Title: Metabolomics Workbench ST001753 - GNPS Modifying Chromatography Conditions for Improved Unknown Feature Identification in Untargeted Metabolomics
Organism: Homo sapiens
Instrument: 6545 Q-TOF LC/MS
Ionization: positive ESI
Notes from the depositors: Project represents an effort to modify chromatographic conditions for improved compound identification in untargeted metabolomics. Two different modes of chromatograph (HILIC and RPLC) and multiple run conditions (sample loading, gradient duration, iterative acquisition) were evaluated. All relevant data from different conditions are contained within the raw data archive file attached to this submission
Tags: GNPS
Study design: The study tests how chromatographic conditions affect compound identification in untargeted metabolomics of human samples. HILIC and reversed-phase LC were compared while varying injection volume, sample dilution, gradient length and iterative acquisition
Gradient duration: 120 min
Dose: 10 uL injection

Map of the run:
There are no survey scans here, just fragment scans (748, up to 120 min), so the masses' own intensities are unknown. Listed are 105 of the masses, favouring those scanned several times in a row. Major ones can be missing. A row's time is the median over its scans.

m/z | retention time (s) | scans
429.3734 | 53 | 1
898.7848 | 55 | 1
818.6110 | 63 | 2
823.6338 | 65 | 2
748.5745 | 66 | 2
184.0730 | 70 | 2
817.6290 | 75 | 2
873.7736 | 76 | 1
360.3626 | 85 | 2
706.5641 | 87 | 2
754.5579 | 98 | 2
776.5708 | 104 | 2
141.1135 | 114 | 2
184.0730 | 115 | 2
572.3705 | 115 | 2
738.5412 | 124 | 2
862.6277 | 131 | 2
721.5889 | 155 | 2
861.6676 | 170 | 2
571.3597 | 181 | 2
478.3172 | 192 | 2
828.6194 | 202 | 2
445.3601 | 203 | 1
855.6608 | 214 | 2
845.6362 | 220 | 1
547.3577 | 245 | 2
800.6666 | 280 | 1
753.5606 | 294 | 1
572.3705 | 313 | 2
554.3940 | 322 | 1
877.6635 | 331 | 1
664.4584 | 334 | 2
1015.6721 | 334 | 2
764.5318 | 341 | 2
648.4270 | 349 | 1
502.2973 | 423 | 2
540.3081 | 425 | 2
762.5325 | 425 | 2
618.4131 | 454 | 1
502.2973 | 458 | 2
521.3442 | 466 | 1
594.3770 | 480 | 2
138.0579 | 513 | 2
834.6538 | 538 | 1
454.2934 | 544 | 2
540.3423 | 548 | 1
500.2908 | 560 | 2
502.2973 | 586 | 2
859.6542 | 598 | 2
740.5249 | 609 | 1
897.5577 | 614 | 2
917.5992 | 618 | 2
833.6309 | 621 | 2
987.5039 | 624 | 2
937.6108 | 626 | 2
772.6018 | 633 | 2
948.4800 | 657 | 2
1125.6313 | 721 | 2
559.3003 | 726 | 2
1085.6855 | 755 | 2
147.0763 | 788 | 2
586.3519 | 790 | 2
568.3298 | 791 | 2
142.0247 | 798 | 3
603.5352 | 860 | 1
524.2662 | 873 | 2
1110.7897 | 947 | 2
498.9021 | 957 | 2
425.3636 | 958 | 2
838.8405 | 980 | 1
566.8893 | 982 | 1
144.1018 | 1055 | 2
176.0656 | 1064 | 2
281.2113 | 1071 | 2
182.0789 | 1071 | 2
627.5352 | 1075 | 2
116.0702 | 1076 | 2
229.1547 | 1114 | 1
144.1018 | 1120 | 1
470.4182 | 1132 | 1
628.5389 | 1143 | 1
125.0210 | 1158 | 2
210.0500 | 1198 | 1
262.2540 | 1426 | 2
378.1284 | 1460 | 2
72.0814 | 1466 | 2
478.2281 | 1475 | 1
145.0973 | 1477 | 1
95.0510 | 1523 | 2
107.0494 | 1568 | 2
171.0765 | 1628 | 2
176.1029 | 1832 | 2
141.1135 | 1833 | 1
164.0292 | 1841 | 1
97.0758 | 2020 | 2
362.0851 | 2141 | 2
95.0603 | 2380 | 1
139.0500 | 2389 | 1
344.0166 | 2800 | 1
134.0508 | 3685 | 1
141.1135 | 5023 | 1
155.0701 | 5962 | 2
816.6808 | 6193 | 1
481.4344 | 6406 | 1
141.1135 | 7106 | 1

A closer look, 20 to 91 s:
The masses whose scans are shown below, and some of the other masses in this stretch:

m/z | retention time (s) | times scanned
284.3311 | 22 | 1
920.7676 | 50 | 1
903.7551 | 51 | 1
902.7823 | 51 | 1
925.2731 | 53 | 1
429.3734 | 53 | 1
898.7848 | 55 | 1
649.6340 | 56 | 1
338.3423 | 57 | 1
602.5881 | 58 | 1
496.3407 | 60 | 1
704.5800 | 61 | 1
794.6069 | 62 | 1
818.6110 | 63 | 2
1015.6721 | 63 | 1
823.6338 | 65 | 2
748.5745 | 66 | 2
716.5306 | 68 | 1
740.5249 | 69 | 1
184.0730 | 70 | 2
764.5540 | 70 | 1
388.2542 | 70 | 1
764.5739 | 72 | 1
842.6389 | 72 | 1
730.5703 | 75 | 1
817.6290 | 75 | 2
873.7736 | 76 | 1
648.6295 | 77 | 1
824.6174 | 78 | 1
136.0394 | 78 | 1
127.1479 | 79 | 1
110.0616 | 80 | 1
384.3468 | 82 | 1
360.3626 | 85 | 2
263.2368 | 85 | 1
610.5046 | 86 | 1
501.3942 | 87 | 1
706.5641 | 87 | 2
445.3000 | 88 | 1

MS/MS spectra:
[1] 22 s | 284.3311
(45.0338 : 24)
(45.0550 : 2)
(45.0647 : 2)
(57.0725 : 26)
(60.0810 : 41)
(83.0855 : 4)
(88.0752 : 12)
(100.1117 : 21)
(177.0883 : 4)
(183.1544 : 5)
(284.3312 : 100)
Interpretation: Ion formula C19H42N+; adduct and structure open.

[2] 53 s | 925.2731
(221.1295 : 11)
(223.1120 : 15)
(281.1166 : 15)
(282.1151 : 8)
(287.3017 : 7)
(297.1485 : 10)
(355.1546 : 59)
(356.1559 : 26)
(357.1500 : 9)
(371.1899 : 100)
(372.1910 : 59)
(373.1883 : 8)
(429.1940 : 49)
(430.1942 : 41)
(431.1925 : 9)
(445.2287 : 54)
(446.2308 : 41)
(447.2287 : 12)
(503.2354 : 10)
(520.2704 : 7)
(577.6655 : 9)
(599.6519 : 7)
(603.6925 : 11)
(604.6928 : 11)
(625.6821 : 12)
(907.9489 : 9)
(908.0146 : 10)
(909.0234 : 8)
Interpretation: Likely siloxane background ion. A better scan would help confirm this. Estimated probability 0.93.

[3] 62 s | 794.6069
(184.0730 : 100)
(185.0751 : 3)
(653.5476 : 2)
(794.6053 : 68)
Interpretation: ether phosphatidylcholine; PC O-38:5; C46H84NO7P; [M+H]+. Only the total of carbons and double bonds is known.
Peaks: m/z 794.6053 C46H85NO7P+ precursor; m/z 184.0730 C5H15NO4P+

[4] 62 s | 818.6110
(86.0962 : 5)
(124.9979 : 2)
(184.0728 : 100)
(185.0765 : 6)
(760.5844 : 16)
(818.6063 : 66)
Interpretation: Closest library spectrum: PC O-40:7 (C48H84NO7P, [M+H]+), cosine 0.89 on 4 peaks; too weak to name it.

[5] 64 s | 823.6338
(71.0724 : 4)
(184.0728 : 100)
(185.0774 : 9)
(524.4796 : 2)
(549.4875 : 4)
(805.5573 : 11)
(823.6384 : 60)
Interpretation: Ion formula probably C47H88N2O7P+. Estimated probability 0.72.
Peaks: m/z 823.6384 C47H88N2O7P+ precursor; m/z 184.0728 C5H15NO4P+

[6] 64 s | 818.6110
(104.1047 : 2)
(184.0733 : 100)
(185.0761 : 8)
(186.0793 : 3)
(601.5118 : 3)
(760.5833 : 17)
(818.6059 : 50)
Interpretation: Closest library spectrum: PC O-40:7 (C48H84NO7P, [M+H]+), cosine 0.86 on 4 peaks; too weak to name it.

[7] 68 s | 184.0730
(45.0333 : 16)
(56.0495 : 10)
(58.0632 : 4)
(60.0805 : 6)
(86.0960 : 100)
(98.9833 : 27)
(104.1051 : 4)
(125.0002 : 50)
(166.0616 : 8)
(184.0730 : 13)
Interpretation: Ion formula C5H15NO4P+; adduct and structure open. Estimated probability 1.00.
Peaks: m/z 184.0730 C5H15NO4P+ precursor; m/z 166.0616 C5H13NO3P+ loss of H2O; m/z 125.0002 C2H6O4P+ loss of C3H9N; m/z 98.9833 H4O4P+ loss of C5H11N; m/z 86.0960 C5H12N+ loss of H3PO4; m/z 60.0805 C3H10N+; m/z 56.0495 C3H6N+; m/z 45.0333 C2H5O+

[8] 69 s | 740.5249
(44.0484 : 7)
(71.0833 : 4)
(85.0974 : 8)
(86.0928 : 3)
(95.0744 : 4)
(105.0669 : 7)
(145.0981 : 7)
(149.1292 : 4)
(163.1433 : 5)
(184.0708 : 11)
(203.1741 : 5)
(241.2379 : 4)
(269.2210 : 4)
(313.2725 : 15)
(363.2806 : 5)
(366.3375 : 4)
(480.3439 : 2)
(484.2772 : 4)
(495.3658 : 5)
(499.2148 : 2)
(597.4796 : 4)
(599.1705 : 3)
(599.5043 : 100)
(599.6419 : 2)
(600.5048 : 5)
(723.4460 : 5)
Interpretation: Ion formula C41H75NO8P+; adduct and structure open. Estimated probability 1.00. Class: Glycerophospholipids.
Peaks: m/z 599.5043 C39H67O4+; m/z 366.3375 C23H44NO2+; m/z 313.2725 C19H37O3+; m/z 44.0484 C2H6N+

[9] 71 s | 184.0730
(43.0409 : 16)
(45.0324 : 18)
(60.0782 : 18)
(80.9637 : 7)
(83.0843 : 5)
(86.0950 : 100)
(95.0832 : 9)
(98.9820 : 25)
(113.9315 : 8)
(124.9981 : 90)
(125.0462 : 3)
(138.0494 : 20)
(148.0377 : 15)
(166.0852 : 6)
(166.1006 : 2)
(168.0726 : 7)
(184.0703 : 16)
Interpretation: Ion formula C5H15NO4P+; adduct and structure open. A better scan would help confirm this. Some main peaks are unassigned, so the spectrum may be mixed.

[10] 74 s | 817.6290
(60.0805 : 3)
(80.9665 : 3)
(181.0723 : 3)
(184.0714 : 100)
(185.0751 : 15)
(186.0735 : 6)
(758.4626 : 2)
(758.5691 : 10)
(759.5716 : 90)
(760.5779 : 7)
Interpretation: Ion formula probably C48H86N2O6P+.

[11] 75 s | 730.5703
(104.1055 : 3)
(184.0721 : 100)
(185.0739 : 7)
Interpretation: Ion formula C41H81NO7P+; adduct and structure open. Estimated probability 0.91. Class: Glycerophospholipids.
Peaks: m/z 184.0721 C5H15NO4P+

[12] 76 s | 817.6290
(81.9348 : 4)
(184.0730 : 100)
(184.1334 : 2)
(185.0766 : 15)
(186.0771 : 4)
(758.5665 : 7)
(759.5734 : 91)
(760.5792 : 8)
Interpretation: Likely formula C48H85N2O6P ([M+H]+, ion C48H86N2O6P+). Estimated probability 0.73.
Peaks: m/z 184.0730 C5H15NO4P+

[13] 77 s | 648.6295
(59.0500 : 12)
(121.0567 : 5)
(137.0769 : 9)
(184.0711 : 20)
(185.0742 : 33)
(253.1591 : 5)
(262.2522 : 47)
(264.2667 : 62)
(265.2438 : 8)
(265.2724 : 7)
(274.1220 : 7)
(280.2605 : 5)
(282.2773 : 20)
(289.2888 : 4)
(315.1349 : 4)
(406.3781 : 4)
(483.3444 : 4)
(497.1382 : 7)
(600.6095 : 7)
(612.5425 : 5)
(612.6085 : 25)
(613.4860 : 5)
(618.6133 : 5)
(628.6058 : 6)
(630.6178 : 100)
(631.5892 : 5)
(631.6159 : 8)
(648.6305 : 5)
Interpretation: Cer 42:2;O2, C42H81NO3, [M+H]+; ceramide by its class-specific fragments. Sum composition; the individual chains are not resolved.
Peaks: m/z 648.6305 C42H82NO3+ precursor; m/z 630.6178 C42H80NO2+ loss of H2O; m/z 618.6133 C41H80NO2+ loss of CH2O; m/z 612.6085 C42H78NO+ loss of 2 H2O; m/z 600.6095 C41H78NO+ loss of CH4O2; m/z 282.2773 C18H36NO+; m/z 264.2667 C18H34N+; m/z 262.2522 C18H32N+; m/z 59.0500 C3H7O+

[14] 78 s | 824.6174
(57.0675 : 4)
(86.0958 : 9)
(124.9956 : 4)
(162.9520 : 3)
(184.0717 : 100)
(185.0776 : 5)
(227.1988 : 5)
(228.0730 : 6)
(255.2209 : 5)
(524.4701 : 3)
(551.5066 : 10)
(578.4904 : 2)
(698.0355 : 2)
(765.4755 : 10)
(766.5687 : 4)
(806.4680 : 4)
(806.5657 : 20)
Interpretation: Ion formula C47H87NO8P+; adduct and structure open. Estimated probability 0.99. Class: Glycerophospholipids.
Peaks: m/z 551.5066 C35H67O4+; m/z 227.1988 C14H27O2+; m/z 184.0717 C5H15NO4P+; m/z 86.0958 C5H12N+

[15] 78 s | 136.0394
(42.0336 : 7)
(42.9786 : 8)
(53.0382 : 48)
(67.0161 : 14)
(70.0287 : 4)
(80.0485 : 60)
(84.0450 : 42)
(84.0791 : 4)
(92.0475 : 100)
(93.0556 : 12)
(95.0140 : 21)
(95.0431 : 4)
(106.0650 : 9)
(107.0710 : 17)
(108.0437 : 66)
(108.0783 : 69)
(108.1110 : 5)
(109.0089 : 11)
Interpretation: Ion formula C7H6NO2+; adduct and structure open. Another ion of the same compound would help confirm this.

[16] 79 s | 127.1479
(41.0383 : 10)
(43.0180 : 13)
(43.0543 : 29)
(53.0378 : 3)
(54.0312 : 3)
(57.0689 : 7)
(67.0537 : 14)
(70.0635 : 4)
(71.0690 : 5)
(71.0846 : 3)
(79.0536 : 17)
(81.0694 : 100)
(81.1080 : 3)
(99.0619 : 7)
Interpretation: Ion formula C9H19+; adduct and structure open. Some main peaks are unassigned, so the spectrum may be mixed.

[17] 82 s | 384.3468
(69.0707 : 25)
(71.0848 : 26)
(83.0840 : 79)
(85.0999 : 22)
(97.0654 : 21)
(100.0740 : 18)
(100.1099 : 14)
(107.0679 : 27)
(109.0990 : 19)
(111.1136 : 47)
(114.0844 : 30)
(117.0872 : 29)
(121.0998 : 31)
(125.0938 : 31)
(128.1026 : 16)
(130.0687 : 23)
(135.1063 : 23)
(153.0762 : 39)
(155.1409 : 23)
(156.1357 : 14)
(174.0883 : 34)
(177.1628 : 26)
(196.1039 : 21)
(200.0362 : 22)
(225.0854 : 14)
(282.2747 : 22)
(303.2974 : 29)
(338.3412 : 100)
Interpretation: Ion formula probably C23H46NO3+. Some main peaks are unassigned, so the spectrum may be mixed.

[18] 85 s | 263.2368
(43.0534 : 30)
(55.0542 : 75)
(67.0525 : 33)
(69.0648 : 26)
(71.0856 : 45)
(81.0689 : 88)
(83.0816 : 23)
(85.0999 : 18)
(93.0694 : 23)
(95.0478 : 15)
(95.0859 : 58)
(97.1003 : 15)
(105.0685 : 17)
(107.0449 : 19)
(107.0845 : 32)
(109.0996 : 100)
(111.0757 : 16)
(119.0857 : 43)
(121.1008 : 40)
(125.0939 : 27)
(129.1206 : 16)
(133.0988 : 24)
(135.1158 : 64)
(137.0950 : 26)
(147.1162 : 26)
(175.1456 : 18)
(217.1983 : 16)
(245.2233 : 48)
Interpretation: Likely formula C18H30O ([M+H]+, ion C18H31O+). Estimated probability 0.84.
Peaks: m/z 147.1162 C11H15+; m/z 137.0950 C9H13O+; m/z 135.1158 C10H15+; m/z 121.1008 C9H13+; m/z 119.0857 C9H11+; m/z 109.0996 C8H13+; m/z 107.0845 C8H11+; m/z 105.0685 C8H9+; m/z 97.1003 C7H13+; m/z 95.0859 C7H11+; m/z 95.0478 C6H7O+; m/z 93.0694 C7H9+; m/z 85.0999 C6H13+; m/z 81.0689 C6H9+; m/z 71.0856 C5H11+; m/z 55.0542 C4H7+; m/z 43.0534 C3H7+

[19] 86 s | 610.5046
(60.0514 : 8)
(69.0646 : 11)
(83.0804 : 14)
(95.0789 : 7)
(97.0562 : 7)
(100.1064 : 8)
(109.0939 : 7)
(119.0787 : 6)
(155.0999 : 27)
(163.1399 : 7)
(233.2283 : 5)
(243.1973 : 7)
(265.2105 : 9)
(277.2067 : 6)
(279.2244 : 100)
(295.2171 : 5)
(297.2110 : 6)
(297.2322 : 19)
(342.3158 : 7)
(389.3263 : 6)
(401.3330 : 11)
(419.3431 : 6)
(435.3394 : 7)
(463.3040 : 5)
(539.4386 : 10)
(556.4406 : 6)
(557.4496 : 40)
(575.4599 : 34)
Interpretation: Ion formula probably C36H68NO6+. Some main peaks are unassigned, so the spectrum may be mixed.

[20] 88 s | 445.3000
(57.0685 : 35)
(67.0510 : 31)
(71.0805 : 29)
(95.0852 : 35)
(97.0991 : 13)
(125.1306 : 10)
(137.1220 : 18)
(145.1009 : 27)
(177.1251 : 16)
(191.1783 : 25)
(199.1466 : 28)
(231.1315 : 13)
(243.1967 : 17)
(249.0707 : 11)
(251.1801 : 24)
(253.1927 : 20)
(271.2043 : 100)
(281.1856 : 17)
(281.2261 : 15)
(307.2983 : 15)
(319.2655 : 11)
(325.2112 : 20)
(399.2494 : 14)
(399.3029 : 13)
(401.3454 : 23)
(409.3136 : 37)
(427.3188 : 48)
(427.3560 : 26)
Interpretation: By mass alone: 57.0685 C4H9+.

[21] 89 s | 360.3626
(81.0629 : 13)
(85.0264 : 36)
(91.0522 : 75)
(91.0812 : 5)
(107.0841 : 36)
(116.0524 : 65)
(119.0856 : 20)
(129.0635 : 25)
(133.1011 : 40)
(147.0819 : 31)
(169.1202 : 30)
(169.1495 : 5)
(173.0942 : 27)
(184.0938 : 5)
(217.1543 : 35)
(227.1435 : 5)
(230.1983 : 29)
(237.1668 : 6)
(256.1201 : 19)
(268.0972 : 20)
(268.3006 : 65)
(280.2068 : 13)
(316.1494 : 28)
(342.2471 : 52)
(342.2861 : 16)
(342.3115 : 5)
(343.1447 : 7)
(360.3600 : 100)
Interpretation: Ion formula probably C25H46N+. Some main peaks are unassigned, so the spectrum may be mixed.

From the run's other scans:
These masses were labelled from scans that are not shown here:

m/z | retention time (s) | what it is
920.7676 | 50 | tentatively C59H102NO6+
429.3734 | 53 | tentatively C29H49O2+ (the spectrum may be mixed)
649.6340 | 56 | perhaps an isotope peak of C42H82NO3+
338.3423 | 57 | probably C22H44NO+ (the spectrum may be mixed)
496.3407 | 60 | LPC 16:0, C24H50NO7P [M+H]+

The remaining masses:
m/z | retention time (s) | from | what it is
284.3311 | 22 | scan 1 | probably C19H42N+
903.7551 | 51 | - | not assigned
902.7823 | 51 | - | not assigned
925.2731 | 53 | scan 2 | probably a siloxane background ion
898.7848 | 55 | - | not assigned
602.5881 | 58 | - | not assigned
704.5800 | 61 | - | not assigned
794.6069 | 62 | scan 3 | PC O-38:5, C46H84NO7P [M+H]+
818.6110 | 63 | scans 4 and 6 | not assigned
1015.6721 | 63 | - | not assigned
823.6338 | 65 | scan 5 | tentatively C47H88N2O7P+
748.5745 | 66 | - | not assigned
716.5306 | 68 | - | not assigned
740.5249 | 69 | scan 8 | C41H75NO8P+
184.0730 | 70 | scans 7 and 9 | C5H15NO4P+
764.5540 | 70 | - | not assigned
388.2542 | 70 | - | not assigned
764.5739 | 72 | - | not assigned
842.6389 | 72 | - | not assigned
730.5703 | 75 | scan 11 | C41H81NO7P+
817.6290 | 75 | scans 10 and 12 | probably C48H85N2O6P [M+H]+
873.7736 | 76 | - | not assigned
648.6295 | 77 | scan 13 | Cer 42:2;O2, C42H81NO3 [M+H]+
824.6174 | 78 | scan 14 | C47H87NO8P+
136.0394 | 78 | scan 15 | probably C7H6NO2+
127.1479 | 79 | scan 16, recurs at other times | probably C9H19+ (the spectrum may be mixed) (perhaps background, or a peak's tail)
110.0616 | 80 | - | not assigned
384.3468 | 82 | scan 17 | tentatively C23H46NO3+ (the spectrum may be mixed)
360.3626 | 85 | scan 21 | tentatively C25H46N+ (the spectrum may be mixed)
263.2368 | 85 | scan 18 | probably C18H30O [M+H]+
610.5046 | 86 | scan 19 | tentatively C36H68NO6+ (the spectrum may be mixed)
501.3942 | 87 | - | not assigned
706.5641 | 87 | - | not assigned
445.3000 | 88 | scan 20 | not assigned